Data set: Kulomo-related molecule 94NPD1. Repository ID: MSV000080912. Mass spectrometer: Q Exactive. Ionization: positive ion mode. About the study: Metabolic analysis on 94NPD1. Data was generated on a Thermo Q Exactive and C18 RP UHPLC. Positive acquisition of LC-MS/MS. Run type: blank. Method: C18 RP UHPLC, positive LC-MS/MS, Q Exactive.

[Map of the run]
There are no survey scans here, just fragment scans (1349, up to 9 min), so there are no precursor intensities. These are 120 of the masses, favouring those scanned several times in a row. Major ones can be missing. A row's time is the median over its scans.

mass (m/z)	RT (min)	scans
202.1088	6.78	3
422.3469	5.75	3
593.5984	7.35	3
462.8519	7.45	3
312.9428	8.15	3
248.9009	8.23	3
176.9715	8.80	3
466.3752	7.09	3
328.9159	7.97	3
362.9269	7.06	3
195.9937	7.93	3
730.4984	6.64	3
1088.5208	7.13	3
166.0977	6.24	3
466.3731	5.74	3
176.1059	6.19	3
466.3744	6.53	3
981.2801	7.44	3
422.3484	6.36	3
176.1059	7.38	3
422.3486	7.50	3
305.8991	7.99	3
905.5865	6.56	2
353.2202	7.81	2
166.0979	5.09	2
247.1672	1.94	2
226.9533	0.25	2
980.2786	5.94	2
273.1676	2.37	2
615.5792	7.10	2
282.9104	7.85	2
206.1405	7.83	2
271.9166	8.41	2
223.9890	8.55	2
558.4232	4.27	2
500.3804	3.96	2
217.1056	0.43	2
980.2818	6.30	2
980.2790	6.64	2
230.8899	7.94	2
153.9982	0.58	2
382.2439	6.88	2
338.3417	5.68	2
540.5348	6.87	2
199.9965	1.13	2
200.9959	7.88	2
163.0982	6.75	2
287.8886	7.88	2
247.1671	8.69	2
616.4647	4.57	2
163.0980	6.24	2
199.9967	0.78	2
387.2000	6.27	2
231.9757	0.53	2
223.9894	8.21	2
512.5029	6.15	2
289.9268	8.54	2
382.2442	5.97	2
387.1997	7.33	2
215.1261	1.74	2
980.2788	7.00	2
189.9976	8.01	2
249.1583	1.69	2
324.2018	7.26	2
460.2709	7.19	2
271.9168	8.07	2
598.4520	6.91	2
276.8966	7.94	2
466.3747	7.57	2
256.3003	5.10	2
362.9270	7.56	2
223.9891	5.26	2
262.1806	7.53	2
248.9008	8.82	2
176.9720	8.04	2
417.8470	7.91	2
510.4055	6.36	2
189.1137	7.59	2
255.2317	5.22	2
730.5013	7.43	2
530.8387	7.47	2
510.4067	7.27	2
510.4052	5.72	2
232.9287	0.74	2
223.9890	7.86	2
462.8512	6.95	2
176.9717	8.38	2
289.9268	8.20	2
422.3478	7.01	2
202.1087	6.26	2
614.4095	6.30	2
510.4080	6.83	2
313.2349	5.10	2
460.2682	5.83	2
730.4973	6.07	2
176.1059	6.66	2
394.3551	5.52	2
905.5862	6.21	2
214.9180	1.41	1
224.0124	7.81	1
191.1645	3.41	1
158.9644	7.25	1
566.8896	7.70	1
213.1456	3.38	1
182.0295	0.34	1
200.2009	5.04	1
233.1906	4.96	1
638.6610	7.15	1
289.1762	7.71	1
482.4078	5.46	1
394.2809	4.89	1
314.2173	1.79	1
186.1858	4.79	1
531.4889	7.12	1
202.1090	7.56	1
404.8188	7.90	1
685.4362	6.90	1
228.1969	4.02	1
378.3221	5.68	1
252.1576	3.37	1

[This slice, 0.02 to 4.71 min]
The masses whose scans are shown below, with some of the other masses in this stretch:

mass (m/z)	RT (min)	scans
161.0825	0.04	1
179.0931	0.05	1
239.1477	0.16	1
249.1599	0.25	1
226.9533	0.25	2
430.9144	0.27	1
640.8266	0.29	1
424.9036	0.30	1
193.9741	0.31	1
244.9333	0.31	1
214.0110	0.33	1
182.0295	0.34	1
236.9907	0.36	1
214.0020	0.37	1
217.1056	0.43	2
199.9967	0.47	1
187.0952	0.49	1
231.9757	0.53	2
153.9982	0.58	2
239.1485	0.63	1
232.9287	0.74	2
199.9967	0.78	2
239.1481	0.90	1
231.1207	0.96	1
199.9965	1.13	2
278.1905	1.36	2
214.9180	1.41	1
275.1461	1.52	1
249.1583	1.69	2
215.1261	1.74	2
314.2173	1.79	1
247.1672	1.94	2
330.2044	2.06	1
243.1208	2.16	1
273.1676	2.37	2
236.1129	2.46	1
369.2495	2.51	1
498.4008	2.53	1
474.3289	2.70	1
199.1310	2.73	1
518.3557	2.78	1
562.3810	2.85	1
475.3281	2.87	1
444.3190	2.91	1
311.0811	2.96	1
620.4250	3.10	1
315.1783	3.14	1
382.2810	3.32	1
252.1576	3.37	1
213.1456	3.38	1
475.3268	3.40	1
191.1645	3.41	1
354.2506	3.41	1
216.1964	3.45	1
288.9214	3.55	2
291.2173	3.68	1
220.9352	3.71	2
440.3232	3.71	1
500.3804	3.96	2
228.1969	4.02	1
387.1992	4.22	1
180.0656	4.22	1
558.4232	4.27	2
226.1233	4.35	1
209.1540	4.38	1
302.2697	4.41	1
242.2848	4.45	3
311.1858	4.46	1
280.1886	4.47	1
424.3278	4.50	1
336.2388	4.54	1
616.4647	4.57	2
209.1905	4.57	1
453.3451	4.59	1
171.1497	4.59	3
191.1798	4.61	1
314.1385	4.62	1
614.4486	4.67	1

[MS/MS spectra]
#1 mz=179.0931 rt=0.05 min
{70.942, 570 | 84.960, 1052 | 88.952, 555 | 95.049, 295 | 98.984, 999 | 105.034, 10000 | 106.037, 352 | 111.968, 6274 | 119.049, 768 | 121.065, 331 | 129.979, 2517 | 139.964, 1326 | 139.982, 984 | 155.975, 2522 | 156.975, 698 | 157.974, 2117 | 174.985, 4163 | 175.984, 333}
Tentative composition C7H15O5+. This spectrum alone may not be enough to confirm it. Much of the strong signal is not assigned to this ion.

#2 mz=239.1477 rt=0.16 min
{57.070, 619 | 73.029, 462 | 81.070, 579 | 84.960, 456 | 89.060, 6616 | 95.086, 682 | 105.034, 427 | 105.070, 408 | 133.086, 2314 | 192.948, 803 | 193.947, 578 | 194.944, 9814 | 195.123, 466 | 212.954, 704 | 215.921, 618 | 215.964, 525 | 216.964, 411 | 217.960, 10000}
The ion is C10H23O6+. Much of the strong signal is not assigned to this ion.

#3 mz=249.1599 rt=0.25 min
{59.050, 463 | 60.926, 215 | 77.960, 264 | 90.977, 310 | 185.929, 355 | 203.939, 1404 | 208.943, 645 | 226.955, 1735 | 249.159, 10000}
Reads as inorganic or metal-containing ion.

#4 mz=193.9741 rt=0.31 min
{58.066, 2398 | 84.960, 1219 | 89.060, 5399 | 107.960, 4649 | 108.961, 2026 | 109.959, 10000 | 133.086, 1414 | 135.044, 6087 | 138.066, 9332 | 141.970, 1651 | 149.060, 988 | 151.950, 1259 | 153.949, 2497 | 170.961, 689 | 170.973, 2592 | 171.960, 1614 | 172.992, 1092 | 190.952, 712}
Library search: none. No confident formula.

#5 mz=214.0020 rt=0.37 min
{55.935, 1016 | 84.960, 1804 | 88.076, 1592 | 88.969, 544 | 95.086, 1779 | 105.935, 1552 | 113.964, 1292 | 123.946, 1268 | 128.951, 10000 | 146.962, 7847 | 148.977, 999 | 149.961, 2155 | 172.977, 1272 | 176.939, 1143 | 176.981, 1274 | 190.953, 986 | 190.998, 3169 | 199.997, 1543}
Reads as inorganic or metal-containing ion.

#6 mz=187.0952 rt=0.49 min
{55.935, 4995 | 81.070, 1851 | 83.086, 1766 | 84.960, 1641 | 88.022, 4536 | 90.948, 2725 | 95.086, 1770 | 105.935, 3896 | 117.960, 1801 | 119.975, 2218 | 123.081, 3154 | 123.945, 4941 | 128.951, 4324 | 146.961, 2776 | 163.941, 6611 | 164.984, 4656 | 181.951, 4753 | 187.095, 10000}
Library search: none. No confident formula. Small ions: 83.086 C6H11+.

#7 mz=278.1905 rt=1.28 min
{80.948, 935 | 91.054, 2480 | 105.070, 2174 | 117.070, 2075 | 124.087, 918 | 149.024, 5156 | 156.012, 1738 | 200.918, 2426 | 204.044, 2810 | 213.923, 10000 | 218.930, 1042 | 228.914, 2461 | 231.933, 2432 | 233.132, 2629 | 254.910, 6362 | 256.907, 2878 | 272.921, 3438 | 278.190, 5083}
The ion is C20H24N+. Much of the strong signal is not assigned to this ion.

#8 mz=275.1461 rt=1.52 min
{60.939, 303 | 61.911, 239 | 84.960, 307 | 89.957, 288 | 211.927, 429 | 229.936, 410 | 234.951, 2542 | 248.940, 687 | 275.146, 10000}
The ion is C11H24NaO6+. This ion alone may not settle the call.

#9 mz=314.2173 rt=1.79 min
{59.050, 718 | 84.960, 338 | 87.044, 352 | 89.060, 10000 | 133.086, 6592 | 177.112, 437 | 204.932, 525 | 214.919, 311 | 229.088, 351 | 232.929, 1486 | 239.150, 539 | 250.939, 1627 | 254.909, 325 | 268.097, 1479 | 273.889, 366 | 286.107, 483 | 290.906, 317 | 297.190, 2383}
Tentatively hexaethylene glycol monomethyl ether, COCCOCCOCCOCCOCCOCCO (C13H28O7, [M+NH4]+).
Possible structures for C13H28O7 [M+NH4]+ (probability):
- hexaethylene glycol monomethyl ether, COCCOCCOCCOCCOCCOCCO: 0.51
- OCCCOCCOCCOCCOCCOCCO: 0.10
- something else: 0.39
Peak assignments:
- 297.190: C13H29O7+ (loss of NH3)
- 239.150: C10H23O6+ (loss of C3H9NO)
- 133.086: C6H13O3+
- 89.060: C4H9O2+
- 59.050: C3H7O+

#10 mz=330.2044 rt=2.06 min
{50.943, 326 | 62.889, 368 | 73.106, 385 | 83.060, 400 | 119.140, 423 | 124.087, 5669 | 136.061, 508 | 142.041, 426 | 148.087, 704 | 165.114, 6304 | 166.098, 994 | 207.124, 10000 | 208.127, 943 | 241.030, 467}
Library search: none. Formula candidates: C15H28N3O5+ 0.09.

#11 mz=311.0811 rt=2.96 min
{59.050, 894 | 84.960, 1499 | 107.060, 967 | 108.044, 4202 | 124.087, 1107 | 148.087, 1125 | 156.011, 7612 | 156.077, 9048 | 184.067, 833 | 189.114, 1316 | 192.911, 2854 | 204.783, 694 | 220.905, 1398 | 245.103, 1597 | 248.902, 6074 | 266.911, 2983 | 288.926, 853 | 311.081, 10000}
[M+H]+ of C12H14N4O4S; a weak lead is Sulfadimethoxine, COc1cc(NS(=O)(=O)c2ccc(N)cc2)nc(OC)n1 or something close to it.
Possible structures for C12H14N4O4S [M+H]+ (probability):
- Sulfadimethoxine, COc1cc(NS(=O)(=O)c2ccc(N)cc2)nc(OC)n1: 0.27
- sulphamoprine, COc1cc(OC)nc(NS(=O)(=O)c2ccc(N)cc2)n1: 0.26
- Sulfadoxine, COc1ncnc(NS(=O)(=O)c2ccc(N)cc2)c1OC: 0.09
- something else: 0.38
Peak assignments:
- 311.081: C12H15N4O4S+ precursor
- 245.103: C12H13N4O2+ (loss of H2O2S)
- 189.114: C10H13N4+
- 156.077: C6H10N3O2+
- 156.011: C6H6NO2S+
- 148.087: C8H10N3+
- 124.087: C6H10N3+
- 108.044: C6H6NO+
- 107.060: C6H7N2+
- 59.050: C3H7O+

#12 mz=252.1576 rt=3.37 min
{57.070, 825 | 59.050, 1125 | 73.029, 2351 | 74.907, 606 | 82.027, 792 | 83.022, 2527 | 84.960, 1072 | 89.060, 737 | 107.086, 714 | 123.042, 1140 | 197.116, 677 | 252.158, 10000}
Likely formula C12H23NO3 ([M+Na]+, ion C12H23NNaO3+). This ion alone may not settle the call.
Peak assignments:
- 252.158: C12H23NNaO3+ precursor
- 123.042: C5H8NaO2+
- 107.086: C8H11+
- 82.027: C2H5NNaO+
- 73.029: C3H5O2+
- 59.050: C3H7O+
- 57.070: C4H9+

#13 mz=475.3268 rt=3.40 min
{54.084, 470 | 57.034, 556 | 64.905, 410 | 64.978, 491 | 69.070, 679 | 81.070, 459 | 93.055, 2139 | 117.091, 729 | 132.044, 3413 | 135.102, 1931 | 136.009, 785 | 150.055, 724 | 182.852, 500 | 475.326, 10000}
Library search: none. No confident formula. Small ions: 135.102 C6H15O3+, 69.070 C5H9+, 57.034 C3H5O+.

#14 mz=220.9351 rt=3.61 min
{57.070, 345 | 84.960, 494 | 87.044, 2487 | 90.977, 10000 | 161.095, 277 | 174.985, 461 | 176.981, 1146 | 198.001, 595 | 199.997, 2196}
Reads as inorganic or metal-containing ion.

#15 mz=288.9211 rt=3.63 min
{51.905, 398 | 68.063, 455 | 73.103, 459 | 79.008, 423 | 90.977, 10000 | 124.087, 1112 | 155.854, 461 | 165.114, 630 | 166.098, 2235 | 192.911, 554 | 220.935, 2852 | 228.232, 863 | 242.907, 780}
Reads as inorganic or metal-containing ion.

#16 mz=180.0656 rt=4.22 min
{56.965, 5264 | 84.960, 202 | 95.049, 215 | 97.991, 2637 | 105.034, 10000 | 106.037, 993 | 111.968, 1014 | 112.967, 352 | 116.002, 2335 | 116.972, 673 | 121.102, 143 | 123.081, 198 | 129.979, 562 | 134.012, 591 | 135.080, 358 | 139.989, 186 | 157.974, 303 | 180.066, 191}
The ion is C9H10NO3+. Much of the strong signal is not assigned to this ion.

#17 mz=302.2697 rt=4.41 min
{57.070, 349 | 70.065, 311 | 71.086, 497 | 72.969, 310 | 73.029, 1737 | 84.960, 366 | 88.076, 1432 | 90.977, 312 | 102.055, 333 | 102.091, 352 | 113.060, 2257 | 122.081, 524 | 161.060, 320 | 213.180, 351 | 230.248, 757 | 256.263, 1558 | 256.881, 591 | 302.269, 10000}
The ion is C17H36NO3+.
Peak assignments:
- 302.269: C17H36NO3+ precursor
- 256.263: C16H34NO+ (loss of CH2O2)
- 230.248: C14H32NO+ (loss of C3H4O2)
- 122.081: C4H12NO3+
- 113.060: C6H9O2+
- 102.091: C5H12NO+
- 102.055: C4H8NO2+
- 88.076: C4H10NO+
- 73.029: C3H5O2+
- 71.086: C5H11+
- 70.065: C4H8N+
- 57.070: C4H9+

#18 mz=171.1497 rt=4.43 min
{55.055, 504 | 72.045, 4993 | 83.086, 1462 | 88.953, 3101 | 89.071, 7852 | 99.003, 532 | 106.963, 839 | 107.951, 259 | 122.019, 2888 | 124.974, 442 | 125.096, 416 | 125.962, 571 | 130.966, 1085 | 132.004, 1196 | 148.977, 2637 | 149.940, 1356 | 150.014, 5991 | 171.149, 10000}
The ion is C9H19N2O+. This scan alone may not settle the call.

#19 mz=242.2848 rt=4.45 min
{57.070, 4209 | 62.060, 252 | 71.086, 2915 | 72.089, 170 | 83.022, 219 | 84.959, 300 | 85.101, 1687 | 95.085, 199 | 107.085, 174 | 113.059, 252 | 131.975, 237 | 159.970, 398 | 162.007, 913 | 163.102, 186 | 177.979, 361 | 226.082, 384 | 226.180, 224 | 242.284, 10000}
The ion is C16H36N+.
Peak assignments:
- 242.284: C16H36N+ precursor
- 85.101: C6H13+
- 71.086: C5H11+
- 57.070: C4H9+

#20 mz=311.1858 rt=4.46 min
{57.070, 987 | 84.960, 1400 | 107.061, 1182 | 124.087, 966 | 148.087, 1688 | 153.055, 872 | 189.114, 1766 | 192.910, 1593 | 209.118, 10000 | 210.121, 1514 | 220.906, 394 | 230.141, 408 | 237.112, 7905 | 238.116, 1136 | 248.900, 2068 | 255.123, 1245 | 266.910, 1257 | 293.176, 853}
Tentative composition C17H27O5+.
Peak assignments:
- 293.176: C17H25O4+ (loss of H2O)
- 255.123: C13H19O5+ (loss of C4H8)
- 237.112: C13H17O4+ (loss of C4H10O)
- 209.118: C12H17O3+
- 189.114: C9H17O4+
- 153.055: C8H9O3+
- 57.070: C4H9+

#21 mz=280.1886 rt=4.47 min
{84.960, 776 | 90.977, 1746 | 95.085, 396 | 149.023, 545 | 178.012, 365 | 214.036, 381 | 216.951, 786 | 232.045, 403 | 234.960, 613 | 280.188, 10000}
Reads as inorganic or metal-containing ion. This scan alone may not settle the call.

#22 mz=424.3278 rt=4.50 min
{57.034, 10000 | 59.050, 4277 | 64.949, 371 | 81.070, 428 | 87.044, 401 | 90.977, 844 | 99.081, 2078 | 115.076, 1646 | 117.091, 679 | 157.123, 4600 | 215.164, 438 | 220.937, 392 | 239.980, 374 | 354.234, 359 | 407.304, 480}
Tentatively C=CCOCC(C)OCC(C)OCC(C)OCC(C)OCC(C)OCC(C)O (C21H42O7, [M+NH4]+). Likely class: Organooxygen compounds.
Possible structures for C21H42O7 [M+NH4]+ (probability):
- C=CCOCC(C)OCC(C)OCC(C)OCC(C)OCC(C)OCC(C)O: 0.60
- C=CCOC(C)COC(C)COC(C)COC(C)COC(C)COC(C)CO (in silico): 0.03
- something else: 0.37
Peak assignments:
- 407.304: C21H43O7+ (loss of NH3)
- 215.164: C12H23O3+
- 157.123: C9H17O2+
- 117.091: C6H13O2+
- 115.076: C6H11O2+
- 99.081: C6H11O+
- 87.044: C4H7O2+
- 81.070: C6H9+
- 59.050: C3H7O+
- 57.034: C3H5O+

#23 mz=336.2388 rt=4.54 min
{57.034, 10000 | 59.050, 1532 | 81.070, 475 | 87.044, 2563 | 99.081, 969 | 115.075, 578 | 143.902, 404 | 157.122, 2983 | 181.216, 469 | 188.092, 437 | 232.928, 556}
Likely formula C16H30O6 ([M+NH4]+, ion C16H34NO6+).
Peak assignments:
- 157.122: C9H17O2+
- 115.075: C6H11O2+
- 99.081: C6H11O+
- 87.044: C4H7O2+
- 81.070: C6H9+
- 59.050: C3H7O+
- 57.034: C3H5O+

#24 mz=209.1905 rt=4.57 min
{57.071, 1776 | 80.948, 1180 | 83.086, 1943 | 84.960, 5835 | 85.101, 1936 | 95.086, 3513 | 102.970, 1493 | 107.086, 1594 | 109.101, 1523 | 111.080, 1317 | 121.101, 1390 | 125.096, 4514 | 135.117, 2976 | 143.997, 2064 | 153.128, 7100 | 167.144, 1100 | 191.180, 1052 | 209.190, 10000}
The ion is C14H25O+.
Peak assignments:
- 209.190: C14H25O+ precursor
- 191.180: C14H23+ (loss of H2O)
- 167.144: C11H19O+ (loss of C3H6)
- 153.128: C10H17O+ (loss of C4H8)
- 135.117: C10H15+ (loss of C4H10O)
- 125.096: C8H13O+ (loss of C6H12)
- 121.101: C9H13+ (loss of C5H12O)
- 111.080: C7H11O+ (loss of C7H14)
- 109.101: C8H13+
- 107.086: C8H11+
- 95.086: C7H11+
- 85.101: C6H13+
- 83.086: C6H11+
- 57.071: C4H9+

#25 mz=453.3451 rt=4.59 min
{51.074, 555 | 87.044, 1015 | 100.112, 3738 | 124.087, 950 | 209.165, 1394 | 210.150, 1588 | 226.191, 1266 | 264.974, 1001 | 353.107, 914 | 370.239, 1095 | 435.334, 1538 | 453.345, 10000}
The ion is C24H45N4O4+.
Peak assignments:
- 453.345: C24H45N4O4+ precursor
- 435.334: C24H43N4O3+ (loss of H2O)
- 226.191: C12H24N3O+
- 210.150: C12H20NO2+
- 209.165: C12H21N2O+
- 124.087: C6H10N3+
- 100.112: C6H14N+
- 87.044: C4H7O2+

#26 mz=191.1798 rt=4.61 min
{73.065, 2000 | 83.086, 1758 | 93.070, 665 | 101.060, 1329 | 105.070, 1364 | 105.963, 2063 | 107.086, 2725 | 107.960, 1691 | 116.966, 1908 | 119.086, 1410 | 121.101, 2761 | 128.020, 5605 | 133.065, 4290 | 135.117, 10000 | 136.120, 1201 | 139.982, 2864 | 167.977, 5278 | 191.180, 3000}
Tentative composition C14H23+. Much of the strong signal is not assigned to this ion.

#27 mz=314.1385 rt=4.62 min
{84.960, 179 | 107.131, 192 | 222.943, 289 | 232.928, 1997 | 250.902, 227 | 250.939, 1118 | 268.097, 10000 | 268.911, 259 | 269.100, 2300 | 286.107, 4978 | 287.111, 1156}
Likely Coumarin 314, CCOC(=O)c1cc2cc3c4c(c2oc1=O)CCCN4CCC3 (C18H19NO4, [M+H]+). This scan alone may not settle the call.
Possible structures for C18H19NO4 [M+H]+ (probability):
- Coumarin 314, CCOC(=O)c1cc2cc3c4c(c2oc1=O)CCCN4CCC3: 0.84
- something else: 0.16
Peak assignments:
- 286.107: C16H16NO4+ (loss of C2H4)
- 268.097: C16H14NO3+ (loss of C2H6O)

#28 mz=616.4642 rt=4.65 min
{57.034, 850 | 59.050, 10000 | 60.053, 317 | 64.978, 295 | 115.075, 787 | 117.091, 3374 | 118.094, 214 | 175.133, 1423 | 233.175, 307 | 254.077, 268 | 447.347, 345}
Likely PPG (10), CC(O)COC(C)COC(C)COC(C)COC(C)COC(C)COC(C)COC(C)COC(C)COC(C)CO (C30H62O11, [M+NH4]+).
Possible structures for C30H62O11 [M+NH4]+ (probability):
- PPG (10), CC(O)COC(C)COC(C)COC(C)COC(C)COC(C)COC(C)COC(C)COC(C)COC(C)CO: 0.81
- CC(O)COC(C)COC(C)COC(C)COC(C)COCC(C)OCC(C)OCC(C)OCC(C)OCC(C)O: 0.06
- something else: 0.13
Peak assignments:
- 175.133: C9H19O3+
- 117.091: C6H13O2+
- 115.075: C6H11O2+
- 59.050: C3H7O+
- 57.034: C3H5O+

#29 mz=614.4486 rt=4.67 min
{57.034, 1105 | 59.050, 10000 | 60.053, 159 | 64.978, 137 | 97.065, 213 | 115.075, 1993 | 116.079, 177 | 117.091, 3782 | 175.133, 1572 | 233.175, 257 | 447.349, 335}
Likely formula C30H60O11 ([M+NH4]+, ion C30H64NO11+).
Possible structures for C30H60O11 [M+NH4]+ (probability):
- CC(O)COC(C)COC(C)COC(C)COC(C)COC(C)COC(C)COC(C)COC(C)COCC1CO1 (in silico): 0.16
- CC(CO)OCC(C)OCC(C)OCC(C)OCC(C)OCC(C)OCC(C)OCC(C)OCC(C)OCC1CO1 (in silico): 0.06
- something else: 0.78
Peak assignments:
- 175.133: C9H19O3+
- 117.091: C6H13O2+
- 115.075: C6H11O2+
- 59.050: C3H7O+
- 57.034: C3H5O+

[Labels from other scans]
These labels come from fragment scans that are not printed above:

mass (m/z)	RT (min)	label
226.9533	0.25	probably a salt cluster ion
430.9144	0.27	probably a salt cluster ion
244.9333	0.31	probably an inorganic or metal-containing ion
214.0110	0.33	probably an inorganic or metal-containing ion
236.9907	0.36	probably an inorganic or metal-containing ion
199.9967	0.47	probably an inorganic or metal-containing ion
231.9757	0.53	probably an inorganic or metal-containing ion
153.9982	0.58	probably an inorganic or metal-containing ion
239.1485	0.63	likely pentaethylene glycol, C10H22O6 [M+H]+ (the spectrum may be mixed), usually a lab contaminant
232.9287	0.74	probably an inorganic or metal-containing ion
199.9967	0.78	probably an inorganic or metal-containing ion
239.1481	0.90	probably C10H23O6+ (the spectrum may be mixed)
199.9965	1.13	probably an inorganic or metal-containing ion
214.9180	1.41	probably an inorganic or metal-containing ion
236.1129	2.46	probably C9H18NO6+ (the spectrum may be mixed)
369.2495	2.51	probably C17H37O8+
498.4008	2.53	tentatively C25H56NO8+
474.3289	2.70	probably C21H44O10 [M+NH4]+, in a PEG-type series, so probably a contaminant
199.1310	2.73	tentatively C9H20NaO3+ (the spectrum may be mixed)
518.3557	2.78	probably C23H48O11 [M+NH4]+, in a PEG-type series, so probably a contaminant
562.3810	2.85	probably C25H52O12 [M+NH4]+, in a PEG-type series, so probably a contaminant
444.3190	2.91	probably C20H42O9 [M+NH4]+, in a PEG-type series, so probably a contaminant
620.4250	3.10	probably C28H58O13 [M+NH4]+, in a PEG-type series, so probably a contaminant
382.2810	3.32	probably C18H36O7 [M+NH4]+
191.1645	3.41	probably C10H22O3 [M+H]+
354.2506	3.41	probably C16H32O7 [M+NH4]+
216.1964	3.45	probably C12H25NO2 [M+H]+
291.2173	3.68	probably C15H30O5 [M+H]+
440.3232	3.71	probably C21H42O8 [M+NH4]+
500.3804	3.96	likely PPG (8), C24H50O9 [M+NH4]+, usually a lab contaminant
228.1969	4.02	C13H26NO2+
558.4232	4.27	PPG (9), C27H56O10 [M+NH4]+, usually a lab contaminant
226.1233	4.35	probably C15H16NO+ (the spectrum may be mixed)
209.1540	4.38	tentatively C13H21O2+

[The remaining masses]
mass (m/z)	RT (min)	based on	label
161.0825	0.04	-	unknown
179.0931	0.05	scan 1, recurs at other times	tentatively C7H15O5+ (the spectrum may be mixed) (perhaps background, or a peak's tail)
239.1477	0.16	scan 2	probably C10H23O6+ (the spectrum may be mixed)
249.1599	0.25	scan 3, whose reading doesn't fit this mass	unknown
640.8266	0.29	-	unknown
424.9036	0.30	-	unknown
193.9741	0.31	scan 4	unknown
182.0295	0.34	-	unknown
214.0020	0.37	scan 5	probably an inorganic or metal-containing ion
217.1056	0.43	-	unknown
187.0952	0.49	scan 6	unknown
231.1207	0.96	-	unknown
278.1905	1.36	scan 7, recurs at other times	probably C20H24N+ (the spectrum may be mixed) (perhaps background, or a peak's tail)
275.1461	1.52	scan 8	probably C11H24NaO6+
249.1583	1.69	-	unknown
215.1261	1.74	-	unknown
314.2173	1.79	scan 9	tentatively hexaethylene glycol monomethyl ether, C13H28O7 [M+NH4]+, usually a lab contaminant
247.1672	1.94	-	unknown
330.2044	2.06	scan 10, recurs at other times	unknown (perhaps background, or a peak's tail)
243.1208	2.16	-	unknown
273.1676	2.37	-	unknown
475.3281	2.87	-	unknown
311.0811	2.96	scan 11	tentatively Sulfadimethoxine or an isomer, C12H14N4O4S [M+H]+, often an added standard
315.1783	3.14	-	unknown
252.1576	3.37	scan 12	probably C12H23NO3 [M+Na]+
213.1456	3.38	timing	probably [M+Na]+ of the molecule that gives 191.1645 (C10H22O3)
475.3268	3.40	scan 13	unknown
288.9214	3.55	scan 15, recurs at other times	probably an inorganic or metal-containing ion (perhaps background, or a peak's tail)
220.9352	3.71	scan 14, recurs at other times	probably an inorganic or metal-containing ion (perhaps background, or a peak's tail)
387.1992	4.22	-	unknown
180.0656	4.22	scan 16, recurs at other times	probably C9H10NO3+ (the spectrum may be mixed) (perhaps background, or a peak's tail)
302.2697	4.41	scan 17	C17H36NO3+
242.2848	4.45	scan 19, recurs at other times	C16H36N+ (perhaps background, or a peak's tail)
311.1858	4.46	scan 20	tentatively C17H27O5+
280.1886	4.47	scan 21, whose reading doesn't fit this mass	unknown
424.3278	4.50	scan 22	tentatively C=CCOCC(C)OCC(C)OCC(C)OCC(C)OCC(C)OCC(C)O, C21H42O7 [M+NH4]+, usually a lab contaminant
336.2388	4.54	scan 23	probably C16H30O6 [M+NH4]+
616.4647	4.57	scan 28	likely PPG (10), C30H62O11 [M+NH4]+, usually a lab contaminant
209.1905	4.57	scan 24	C14H25O+
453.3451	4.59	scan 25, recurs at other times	C24H45N4O4+ (perhaps background, or a peak's tail)
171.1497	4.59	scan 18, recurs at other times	probably C9H19N2O+ (perhaps background, or a peak's tail)
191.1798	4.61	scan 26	tentatively C14H23+ (the spectrum may be mixed)
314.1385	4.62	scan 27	likely Coumarin 314, C18H19NO4 [M+H]+, usually a lab contaminant
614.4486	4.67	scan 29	probably C30H60O11 [M+NH4]+

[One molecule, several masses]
- At 3.41 min, 2 masses probably come from one molecule, C10H22O3: 191.1645 [M+H]+ and 213.1456 [M+Na]+.